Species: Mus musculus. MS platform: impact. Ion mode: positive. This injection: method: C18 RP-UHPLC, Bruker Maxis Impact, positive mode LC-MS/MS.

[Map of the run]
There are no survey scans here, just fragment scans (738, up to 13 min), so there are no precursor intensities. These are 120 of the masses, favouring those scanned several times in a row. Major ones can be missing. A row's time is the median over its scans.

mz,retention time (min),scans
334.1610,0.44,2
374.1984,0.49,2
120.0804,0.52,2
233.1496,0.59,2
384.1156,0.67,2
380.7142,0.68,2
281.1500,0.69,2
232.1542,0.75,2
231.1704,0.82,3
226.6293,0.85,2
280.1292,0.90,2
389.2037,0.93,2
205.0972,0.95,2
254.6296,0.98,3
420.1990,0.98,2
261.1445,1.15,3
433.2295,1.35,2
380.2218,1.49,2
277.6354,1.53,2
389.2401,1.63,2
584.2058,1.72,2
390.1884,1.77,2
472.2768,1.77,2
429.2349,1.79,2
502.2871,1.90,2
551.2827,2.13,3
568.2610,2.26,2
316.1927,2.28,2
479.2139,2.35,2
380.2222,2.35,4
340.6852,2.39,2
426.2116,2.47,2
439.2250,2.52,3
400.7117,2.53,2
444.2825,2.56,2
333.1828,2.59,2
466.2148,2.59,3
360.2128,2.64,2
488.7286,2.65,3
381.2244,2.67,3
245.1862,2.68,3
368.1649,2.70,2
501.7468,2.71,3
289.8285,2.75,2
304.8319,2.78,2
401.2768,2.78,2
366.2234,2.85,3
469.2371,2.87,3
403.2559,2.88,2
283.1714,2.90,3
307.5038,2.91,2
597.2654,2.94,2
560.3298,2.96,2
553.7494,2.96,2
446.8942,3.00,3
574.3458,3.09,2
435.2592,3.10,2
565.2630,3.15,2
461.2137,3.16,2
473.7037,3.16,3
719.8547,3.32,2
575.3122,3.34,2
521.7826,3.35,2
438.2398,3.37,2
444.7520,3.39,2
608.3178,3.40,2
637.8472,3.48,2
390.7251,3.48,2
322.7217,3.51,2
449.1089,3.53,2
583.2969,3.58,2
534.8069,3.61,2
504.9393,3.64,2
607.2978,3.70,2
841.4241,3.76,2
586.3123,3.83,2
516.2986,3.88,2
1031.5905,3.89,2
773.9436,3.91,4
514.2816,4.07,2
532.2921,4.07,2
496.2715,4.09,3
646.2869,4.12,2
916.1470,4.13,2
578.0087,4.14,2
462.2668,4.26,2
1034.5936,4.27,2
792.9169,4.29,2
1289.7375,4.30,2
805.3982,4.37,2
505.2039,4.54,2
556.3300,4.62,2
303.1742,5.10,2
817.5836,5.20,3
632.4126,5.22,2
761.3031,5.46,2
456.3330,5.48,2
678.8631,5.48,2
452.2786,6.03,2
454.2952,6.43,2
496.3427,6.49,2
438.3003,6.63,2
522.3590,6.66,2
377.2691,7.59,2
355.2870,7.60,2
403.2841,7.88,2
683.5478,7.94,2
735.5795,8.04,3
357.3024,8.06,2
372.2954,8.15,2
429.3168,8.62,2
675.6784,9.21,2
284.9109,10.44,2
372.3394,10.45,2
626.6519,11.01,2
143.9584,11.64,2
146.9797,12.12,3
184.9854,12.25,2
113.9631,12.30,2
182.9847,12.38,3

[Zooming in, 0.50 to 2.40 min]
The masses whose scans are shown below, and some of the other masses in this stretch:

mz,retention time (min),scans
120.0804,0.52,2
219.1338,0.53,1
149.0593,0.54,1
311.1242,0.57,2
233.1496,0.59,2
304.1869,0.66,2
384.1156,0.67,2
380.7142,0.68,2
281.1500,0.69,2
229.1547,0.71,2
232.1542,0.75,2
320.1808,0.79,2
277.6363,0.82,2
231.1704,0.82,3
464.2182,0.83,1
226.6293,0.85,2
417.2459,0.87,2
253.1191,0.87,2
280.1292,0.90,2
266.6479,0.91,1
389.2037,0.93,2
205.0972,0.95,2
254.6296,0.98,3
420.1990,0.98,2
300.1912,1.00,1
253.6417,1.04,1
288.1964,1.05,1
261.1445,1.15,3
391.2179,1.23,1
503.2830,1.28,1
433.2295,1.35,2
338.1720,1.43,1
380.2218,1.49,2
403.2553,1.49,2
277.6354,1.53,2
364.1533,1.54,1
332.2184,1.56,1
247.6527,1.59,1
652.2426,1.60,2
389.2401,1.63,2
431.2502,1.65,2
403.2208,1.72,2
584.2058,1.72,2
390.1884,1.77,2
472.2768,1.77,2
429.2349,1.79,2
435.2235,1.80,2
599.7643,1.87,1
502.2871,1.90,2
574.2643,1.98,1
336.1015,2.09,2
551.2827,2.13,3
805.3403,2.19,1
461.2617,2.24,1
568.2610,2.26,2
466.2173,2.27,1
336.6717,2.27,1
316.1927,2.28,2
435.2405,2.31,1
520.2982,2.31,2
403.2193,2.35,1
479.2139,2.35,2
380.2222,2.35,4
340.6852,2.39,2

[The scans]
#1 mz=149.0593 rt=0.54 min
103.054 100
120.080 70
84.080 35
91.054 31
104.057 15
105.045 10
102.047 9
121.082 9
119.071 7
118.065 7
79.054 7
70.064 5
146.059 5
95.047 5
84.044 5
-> Mass differences fit CH2O2 to 103.054. Low-mass fragments fit 84.080 C5H10N+, 70.064 C4H8N+. Often a marker: 84.080 (lysine or pipecolate immonium); isomers are possible.

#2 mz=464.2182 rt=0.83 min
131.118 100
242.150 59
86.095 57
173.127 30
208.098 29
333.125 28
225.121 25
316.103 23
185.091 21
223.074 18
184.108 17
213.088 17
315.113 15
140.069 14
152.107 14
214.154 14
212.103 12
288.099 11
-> Low-mass fragments fit 86.095 C5H12N+. Often a marker: 86.095 (leucine or isoleucine immonium); isomers are possible. Tentative formulas, best first: C26H30N3O5+, score 0.10.

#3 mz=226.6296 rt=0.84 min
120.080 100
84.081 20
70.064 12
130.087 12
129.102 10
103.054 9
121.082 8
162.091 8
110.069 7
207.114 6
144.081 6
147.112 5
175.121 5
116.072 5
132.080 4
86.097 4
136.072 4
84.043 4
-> Not annotated.

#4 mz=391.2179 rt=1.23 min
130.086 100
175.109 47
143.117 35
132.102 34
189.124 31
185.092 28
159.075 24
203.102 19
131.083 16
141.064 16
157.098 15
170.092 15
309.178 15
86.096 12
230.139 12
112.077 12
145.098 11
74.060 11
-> Best ion formula, uncertain: C16H31N4O7+.
Peaks: 230.139 C11H20NO4+ loss of C5H11N3O3; 203.102 C8H15N2O4+ loss of C8H16N2O3; 189.124 C8H17N2O3+; 185.092 C8H13N2O3+; 175.109 C7H15N2O3+; 170.092 C7H12N3O2+; 159.075 C6H11N2O3+; 157.098 C7H13N2O2+; 145.098 C6H13N2O2+; 143.117 C7H15N2O+; 141.064 C6H9N2O2+; 132.102 C6H14NO2+; 131.083 C5H11N2O2+; 130.086 C6H12NO2+; 112.077 C6H10NO+; 86.096 C5H12N+; 74.060 C3H8NO+
Candidates for C16H30N4O7 [M+H]+, with the chance of each: CC(C)CC(NC(=O)CNC(=O)C(NC(=O)C(N)C(C)O)C(C)O)C(=O)O (in silico) (0.08); CCC(C)C(NC(=O)CNC(=O)C(NC(=O)C(N)C(C)O)C(C)O)C(=O)O (in silico) (0.05); other (0.87)

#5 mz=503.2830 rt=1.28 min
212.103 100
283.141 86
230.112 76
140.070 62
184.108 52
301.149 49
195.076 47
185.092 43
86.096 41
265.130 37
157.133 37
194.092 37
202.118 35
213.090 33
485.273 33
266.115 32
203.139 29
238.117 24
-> C21H39N6O8+; most likely C21H38N6O8 as [M+H]+. No structure assigned. Class: Carboxylic acids and derivatives.
Peaks: 485.273 C21H37N6O7+ loss of H2O; 230.112 C9H16N3O4+; 212.103 C9H14N3O3+; 203.139 C9H19N2O3+; 202.118 C8H16N3O3+; 195.076 C9H11N2O3+; 194.092 C9H12N3O2+; 185.092 C8H13N2O3+; 184.108 C8H14N3O2+; 157.133 C8H17N2O+; 140.070 C7H10NO2+; 86.096 C5H12N+
Candidates for C21H38N6O8 [M+H]+, with the chance of each: CC(C)CC(NC(=O)C(C)NC(=O)C(NC(=O)C(N)CCC(N)=O)C(C)O)C(=O)NC(C)C(=O)O (in silico) (0.13); other (0.87)

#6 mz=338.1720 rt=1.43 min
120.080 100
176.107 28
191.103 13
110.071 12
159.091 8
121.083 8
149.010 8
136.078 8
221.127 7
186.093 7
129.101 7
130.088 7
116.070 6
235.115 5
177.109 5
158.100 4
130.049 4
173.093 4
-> [M+H]+ of C16H23N3O5; a weak lead is Phe-Thr-Ala, CC(NC(=O)C(NC(=O)C(N)Cc1ccccc1)C(C)O)C(=O)O or something close to it.
Peaks: 221.127 C12H17N2O2+ loss of C4H7NO3; 191.103 C7H15N2O4+ loss of C9H9NO; 186.093 C12H12NO+ loss of C4H12N2O4; 176.107 C11H14NO+ loss of C5H10N2O4; 173.093 C7H13N2O3+ loss of C9H11NO2; 159.091 C10H11N2+ loss of C6H13NO5; 130.088 C6H12NO2+; 130.049 C5H8NO3+; 116.070 C5H10NO2+; 110.071 C5H8N3+
Candidates for C16H23N3O5 [M+H]+, with the chance of each: Phe-Thr-Ala, CC(NC(=O)C(NC(=O)C(N)Cc1ccccc1)C(C)O)C(=O)O (0.36); other (0.64)

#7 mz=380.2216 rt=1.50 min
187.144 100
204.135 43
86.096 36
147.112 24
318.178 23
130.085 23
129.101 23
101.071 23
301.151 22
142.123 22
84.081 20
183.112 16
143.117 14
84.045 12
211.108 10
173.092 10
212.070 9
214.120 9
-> Low-mass fragments fit 101.071 C4H9N2O+, 86.096 C5H12N+, 84.081 C5H10N+, 84.045 C4H6NO+. Often a marker: 84.081 (lysine or pipecolate immonium); isomers are possible.

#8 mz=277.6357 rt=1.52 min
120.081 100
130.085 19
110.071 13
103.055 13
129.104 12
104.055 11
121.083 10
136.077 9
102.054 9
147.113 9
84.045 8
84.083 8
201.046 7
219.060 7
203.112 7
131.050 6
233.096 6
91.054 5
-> Unknown.

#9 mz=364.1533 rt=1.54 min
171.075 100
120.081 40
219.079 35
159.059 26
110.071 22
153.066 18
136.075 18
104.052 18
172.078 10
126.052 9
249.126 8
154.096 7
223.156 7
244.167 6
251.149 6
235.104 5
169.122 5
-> Tentative formulas, best first: C14H26N3O6S+, score 0.14.

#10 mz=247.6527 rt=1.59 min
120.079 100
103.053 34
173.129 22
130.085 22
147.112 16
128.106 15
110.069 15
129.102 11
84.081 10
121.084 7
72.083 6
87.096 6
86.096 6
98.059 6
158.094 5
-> Unassigned.

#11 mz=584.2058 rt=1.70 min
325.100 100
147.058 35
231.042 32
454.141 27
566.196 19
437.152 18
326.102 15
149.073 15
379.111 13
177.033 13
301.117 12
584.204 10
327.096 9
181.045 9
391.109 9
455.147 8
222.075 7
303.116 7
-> Best ion formula, uncertain: C21H38N5O10S2+.
Peaks: 584.204 C21H38N5O10S2+ (precursor); 566.196 C21H36N5O9S2+ loss of H2O; 149.073 C5H13N2OS+; 147.058 C5H11N2OS+

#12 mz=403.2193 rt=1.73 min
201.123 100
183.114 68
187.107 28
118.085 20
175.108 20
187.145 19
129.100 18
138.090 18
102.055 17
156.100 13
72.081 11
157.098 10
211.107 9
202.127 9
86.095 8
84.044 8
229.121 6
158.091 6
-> C17H31N4O7+; most likely C17H30N4O7 as [M+H]+. No structure assigned. This scan alone may not settle the call.
Peaks: 229.121 C15H17O2+; 211.107 C10H15N2O3+ loss of C7H16N2O4; 201.123 C9H17N2O3+; 187.145 C9H19N2O2+; 187.107 C8H15N2O3+; 183.114 C9H15N2O2+; 175.108 C7H15N2O3+; 158.091 C6H12N3O2+; 157.098 C7H13N2O2+; 138.090 C8H12NO+; 118.085 C5H12NO2+; 102.055 C4H8NO2+; 86.095 C5H12N+; 84.044 C4H6NO+; 72.081 C4H10N+

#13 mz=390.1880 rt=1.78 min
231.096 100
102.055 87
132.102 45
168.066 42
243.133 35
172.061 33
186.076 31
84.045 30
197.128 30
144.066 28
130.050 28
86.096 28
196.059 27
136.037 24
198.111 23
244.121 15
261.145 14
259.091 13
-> C16H28N3O8+; most likely C16H27N3O8 as [M+H]+. No structure assigned.
Peaks: 261.145 C11H21N2O5+ loss of C5H7NO3; 259.091 C10H15N2O6+ loss of C6H13NO2; 243.133 C11H19N2O4+ loss of C5H9NO4; 231.096 C9H15N2O5+ loss of C7H13NO3; 198.111 C10H16NO3+ loss of C6H12N2O5; 197.128 C10H17N2O2+ loss of C6H11NO6; 196.059 C9H10NO4+ loss of C7H18N2O4; 186.076 C8H12NO4+; 172.061 C7H10NO4+; 168.066 C8H10NO3+; 144.066 C6H10NO3+; 136.037 C7H6NO2+; 132.102 C6H14NO2+; 130.050 C5H8NO3+; 102.055 C4H8NO2+; 86.096 C5H12N+; 84.045 C4H6NO+

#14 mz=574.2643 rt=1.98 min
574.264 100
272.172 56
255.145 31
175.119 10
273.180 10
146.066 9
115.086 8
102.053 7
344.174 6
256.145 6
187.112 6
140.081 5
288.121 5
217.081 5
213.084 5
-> Low-mass fragments fit 115.086 C5H11N2O+, 102.053 C4H8NO2+.

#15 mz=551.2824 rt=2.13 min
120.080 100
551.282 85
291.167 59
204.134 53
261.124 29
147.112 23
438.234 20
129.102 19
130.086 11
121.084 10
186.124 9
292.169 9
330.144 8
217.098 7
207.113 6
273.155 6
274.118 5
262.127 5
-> C25H39N6O8+; most likely C25H38N6O8 as [M+H]+. No structure assigned. Class: Polypeptides.
Peaks: 551.282 C25H39N6O8+ (precursor); 438.234 C20H32N5O6+ loss of C5H7NO2; 330.144 C17H20N3O4+; 274.118 C14H16N3O3+; 273.155 C11H21N4O4+; 261.124 C14H17N2O3+; 217.098 C12H13N2O2+; 207.113 C11H15N2O2+; 204.134 C8H18N3O3+; 186.124 C8H16N3O2+; 147.112 C6H15N2O2+; 130.086 C6H12NO2+
Candidates for C25H38N6O8 [M+H]+, with the chance of each: CC(=O)NC(C)C(=O)NC(Cc1ccccc1)C(=O)NC(CO)C(=O)NCC(=O)NC(CCCCN)C(=O)O (in silico) (0.23); other (0.77)

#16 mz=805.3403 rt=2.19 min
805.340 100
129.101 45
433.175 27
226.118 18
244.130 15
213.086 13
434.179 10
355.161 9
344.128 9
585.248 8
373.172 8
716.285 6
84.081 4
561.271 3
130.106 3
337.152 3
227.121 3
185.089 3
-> Best ion formula, uncertain: C32H53N8O14S+.
Peaks: 805.340 C32H53N8O14S+ (precursor); 226.118 C10H16N3O3+; 84.081 C5H10N+

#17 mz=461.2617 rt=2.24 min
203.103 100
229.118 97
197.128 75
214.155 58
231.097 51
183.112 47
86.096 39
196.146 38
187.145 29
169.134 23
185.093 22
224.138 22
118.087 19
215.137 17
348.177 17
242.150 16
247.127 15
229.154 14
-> Best ion formula, uncertain: C20H37N4O8+.
Peaks: 247.127 C10H19N2O5+; 242.150 C11H20N3O3+; 231.097 C9H15N2O5+; 229.154 C11H21N2O3+; 229.118 C10H17N2O4+; 224.138 C11H18N3O2+; 215.137 C10H19N2O3+; 214.155 C10H20N3O2+; 203.103 C8H15N2O4+; 197.128 C10H17N2O2+; 187.145 C9H19N2O2+; 185.093 C8H13N2O3+; 183.112 C9H15N2O2+; 169.134 C9H17N2O+; 118.087 C5H12NO2+; 86.096 C5H12N+
Candidates for C20H36N4O8 [M+H]+, with the chance of each: CC(C)CC(N)C(=O)NC(C(=O)NC(CCC(=O)O)C(=O)NC(C(=O)O)C(C)C)C(C)O (in silico) (0.11); CCC(C)C(N)C(=O)NC(C(=O)NC(CCC(=O)O)C(=O)NC(C(=O)O)C(C)C)C(C)O (in silico) (0.03); other (0.86)

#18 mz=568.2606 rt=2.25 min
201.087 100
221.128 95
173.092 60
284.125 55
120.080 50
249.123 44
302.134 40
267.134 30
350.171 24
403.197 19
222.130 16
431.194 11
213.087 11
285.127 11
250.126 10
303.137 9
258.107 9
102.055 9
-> C25H38N5O10+; most likely C25H37N5O10 as [M+H]+. No structure assigned.
Peaks: 302.134 C12H20N3O6+; 267.134 C13H19N2O4+; 258.107 C10H16N3O5+; 249.123 C13H17N2O3+; 221.128 C12H17N2O2+; 213.087 C9H13N2O4+; 201.087 C8H13N2O4+; 173.092 C7H13N2O3+; 102.055 C4H8NO2+
Candidates for C25H37N5O10 [M+H]+, with the chance of each: CC(N)C(=O)NC(CCC(=O)O)C(=O)NC(C(=O)NC(Cc1ccccc1)C(=O)NC(C(=O)O)C(C)O)C(C)O (in silico) (0.19); other (0.81)

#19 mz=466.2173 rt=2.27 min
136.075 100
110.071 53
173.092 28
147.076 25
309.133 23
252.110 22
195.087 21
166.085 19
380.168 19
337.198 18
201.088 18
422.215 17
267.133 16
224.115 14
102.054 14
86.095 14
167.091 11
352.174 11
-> Low-mass fragments fit 102.054 C4H8NO2+, 86.095 C5H12N+.

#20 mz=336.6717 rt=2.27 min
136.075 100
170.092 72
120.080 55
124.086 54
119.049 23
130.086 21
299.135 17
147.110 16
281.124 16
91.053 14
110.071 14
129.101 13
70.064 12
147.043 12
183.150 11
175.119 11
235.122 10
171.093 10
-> Low-mass fragments fit 70.064 C4H8N+.

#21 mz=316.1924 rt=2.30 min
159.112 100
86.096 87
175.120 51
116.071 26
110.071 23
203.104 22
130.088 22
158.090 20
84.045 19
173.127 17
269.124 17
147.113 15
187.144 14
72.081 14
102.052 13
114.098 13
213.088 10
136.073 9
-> Low-mass fragments fit 116.071 C5H10NO2+, 86.096 C5H12N+, 72.081 C4H10N+. Often a marker: 86.096 (leucine or isoleucine immonium); isomers are possible.

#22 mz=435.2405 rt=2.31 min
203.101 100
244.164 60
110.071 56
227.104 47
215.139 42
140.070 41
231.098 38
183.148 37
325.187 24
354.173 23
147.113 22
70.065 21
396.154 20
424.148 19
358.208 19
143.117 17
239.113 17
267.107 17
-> Low-mass fragments fit 70.065 C4H8N+. Often a marker: 70.065 (proline immonium); isomers are possible.

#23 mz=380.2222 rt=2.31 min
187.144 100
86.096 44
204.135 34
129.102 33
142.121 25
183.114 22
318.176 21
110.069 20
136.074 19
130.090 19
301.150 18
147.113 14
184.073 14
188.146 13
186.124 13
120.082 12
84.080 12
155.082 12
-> Best ion formula, uncertain: C19H30N3O5+. This scan alone may not settle the call.
Peaks: 204.135 C8H18N3O3+ loss of C11H12O2; 187.144 C9H19N2O2+ loss of C10H11NO3; 186.124 C8H16N3O2+ loss of C11H14O3; 183.114 C9H15N2O2+ loss of C10H15NO3; 155.082 C7H11N2O2+; 147.113 C6H15N2O2+; 142.121 C8H16NO+; 136.074 C8H10NO+; 110.069 C5H8N3+; 86.096 C5H12N+; 84.080 C5H10N+
Candidates for C19H29N3O5 [M+H]+, with the chance of each: Val-Val-Tyr, CC(C)C(N)C(=O)NC(C(=O)NC(Cc1ccc(O)cc1)C(=O)O)C(C)C (0.31); other (0.69)

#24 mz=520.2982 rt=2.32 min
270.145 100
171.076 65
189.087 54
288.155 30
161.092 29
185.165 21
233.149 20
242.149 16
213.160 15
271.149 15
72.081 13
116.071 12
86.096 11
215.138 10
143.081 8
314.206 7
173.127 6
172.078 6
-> [M+H]+ of C22H41N5O9; a weak lead is Seryl-Threonyl-Valyl-Leucyl-Threonine, CC(C)CC(NC(=O)C(NC(=O)C(NC(=O)C(N)CO)C(C)O)C(C)C)C(=O)NC(C(=O)O)C(C)O or something close to it.
Peaks: 288.155 C12H22N3O5+; 270.145 C12H20N3O4+; 242.149 C11H20N3O3+; 233.149 C10H21N2O4+; 215.138 C10H19N2O3+; 213.160 C11H21N2O2+; 189.087 C7H13N2O4+; 185.165 C10H21N2O+; 173.127 C8H17N2O2+; 171.076 C7H11N2O3+; 161.092 C6H13N2O3+; 143.081 C6H11N2O2+; 116.071 C5H10NO2+; 86.096 C5H12N+; 72.081 C4H10N+
Candidates for C22H41N5O9 [M+H]+, with the chance of each: Seryl-Threonyl-Valyl-Leucyl-Threonine, CC(C)CC(NC(=O)C(NC(=O)C(NC(=O)C(N)CO)C(C)O)C(C)C)C(=O)NC(C(=O)O)C(C)O (0.18); other (0.82)

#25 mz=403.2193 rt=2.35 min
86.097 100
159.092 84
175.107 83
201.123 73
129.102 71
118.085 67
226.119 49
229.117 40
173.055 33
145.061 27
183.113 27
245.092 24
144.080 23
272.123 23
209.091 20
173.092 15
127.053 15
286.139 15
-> C17H31N4O7+; most likely C17H30N4O7 as [M+H]+. No structure assigned.
Peaks: 286.139 C12H20N3O5+ loss of C5H11NO2; 272.123 C11H18N3O5+ loss of C6H13NO2; 229.117 C10H17N2O4+ loss of C7H14N2O3; 226.119 C10H16N3O3+ loss of C7H15NO4; 209.091 C10H13N2O3+ loss of C7H18N2O4; 201.123 C9H17N2O3+; 183.113 C9H15N2O2+; 175.107 C7H15N2O3+; 173.092 C7H13N2O3+; 173.055 C6H9N2O4+; 159.092 C10H11N2+; 145.061 C5H9N2O3+; 144.080 C10H10N+; 127.053 C10H7+; 118.085 C5H12NO2+; 86.097 C5H12N+
Candidates for C17H30N4O7 [M+H]+, with the chance of each: CC(C)CC(N)C(=O)NC(CC(=O)O)C(=O)NCC(=O)NC(C(=O)O)C(C)C (in silico) (0.09); CCC(C)C(N)C(=O)NC(CC(=O)O)C(=O)NCC(=O)NC(C(=O)O)C(C)C (in silico) (0.08); other (0.83)

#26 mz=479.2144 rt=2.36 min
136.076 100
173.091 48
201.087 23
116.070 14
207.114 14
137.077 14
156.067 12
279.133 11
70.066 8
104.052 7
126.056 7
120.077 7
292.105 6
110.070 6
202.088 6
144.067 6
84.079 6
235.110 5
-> C22H31N4O8+; most likely C22H30N4O8 as [M+H]+. No structure assigned.
Peaks: 279.133 C14H19N2O4+; 207.114 C11H15N2O2+; 201.087 C8H13N2O4+; 173.091 C7H13N2O3+; 136.076 C8H10NO+; 126.056 C6H8NO2+; 116.070 C5H10NO2+; 110.070 C5H8N3+; 84.079 C5H10N+; 70.066 C4H8N+

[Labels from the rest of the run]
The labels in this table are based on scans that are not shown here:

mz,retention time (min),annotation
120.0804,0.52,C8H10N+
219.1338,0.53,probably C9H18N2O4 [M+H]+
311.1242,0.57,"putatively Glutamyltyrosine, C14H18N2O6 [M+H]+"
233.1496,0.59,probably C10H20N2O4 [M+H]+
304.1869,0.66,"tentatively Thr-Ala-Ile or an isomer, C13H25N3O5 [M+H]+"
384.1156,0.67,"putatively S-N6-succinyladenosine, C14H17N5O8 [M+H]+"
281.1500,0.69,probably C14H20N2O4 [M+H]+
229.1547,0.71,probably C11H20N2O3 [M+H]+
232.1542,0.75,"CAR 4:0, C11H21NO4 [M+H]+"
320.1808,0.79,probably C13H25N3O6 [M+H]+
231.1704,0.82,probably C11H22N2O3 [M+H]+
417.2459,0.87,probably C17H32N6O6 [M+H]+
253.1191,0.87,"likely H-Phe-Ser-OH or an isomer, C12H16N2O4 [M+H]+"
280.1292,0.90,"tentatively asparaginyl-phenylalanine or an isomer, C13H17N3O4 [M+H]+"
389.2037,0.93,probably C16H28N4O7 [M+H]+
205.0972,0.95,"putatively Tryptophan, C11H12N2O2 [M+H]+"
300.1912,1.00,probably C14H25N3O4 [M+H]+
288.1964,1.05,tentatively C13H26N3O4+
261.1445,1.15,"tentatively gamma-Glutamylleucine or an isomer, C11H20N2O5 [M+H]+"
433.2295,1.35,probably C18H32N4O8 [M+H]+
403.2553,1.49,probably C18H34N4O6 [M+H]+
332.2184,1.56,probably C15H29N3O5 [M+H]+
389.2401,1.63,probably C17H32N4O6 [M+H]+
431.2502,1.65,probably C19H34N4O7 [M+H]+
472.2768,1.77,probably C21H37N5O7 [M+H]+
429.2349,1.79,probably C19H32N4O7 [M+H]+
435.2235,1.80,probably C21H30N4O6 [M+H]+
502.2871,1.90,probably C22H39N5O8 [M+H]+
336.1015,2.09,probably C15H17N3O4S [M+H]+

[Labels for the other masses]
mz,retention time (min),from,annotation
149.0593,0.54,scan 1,unknown
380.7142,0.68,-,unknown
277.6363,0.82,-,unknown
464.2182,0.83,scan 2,unknown
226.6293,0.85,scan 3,unknown
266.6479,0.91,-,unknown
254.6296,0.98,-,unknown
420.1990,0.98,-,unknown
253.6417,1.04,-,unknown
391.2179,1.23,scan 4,tentatively C16H31N4O7+
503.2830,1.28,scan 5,probably C21H38N6O8 [M+H]+
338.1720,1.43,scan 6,"tentatively Phe-Thr-Ala or an isomer, C16H23N3O5 [M+H]+"
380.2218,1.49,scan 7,unknown
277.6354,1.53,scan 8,unknown
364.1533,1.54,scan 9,unknown
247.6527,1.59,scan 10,unknown
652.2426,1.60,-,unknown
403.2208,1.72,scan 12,probably C17H30N4O7 [M+H]+
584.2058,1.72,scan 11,tentatively C21H38N5O10S2+
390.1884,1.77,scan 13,probably C16H27N3O8 [M+H]+
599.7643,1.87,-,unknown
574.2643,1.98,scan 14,unknown
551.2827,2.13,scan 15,probably C25H38N6O8 [M+H]+
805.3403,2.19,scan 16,tentatively C32H53N8O14S+
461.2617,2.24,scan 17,tentatively C20H37N4O8+
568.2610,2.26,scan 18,probably C25H37N5O10 [M+H]+
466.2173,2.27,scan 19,unknown
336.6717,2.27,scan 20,unknown
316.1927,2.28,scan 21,unknown
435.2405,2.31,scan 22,unknown
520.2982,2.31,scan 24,"tentatively Seryl-Threonyl-Valyl-Leucyl-Threonine or an isomer, C22H41N5O9 [M+H]+"
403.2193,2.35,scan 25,probably C17H30N4O7 [M+H]+
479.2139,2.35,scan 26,probably C22H30N4O8 [M+H]+
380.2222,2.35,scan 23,tentatively C19H30N3O5+
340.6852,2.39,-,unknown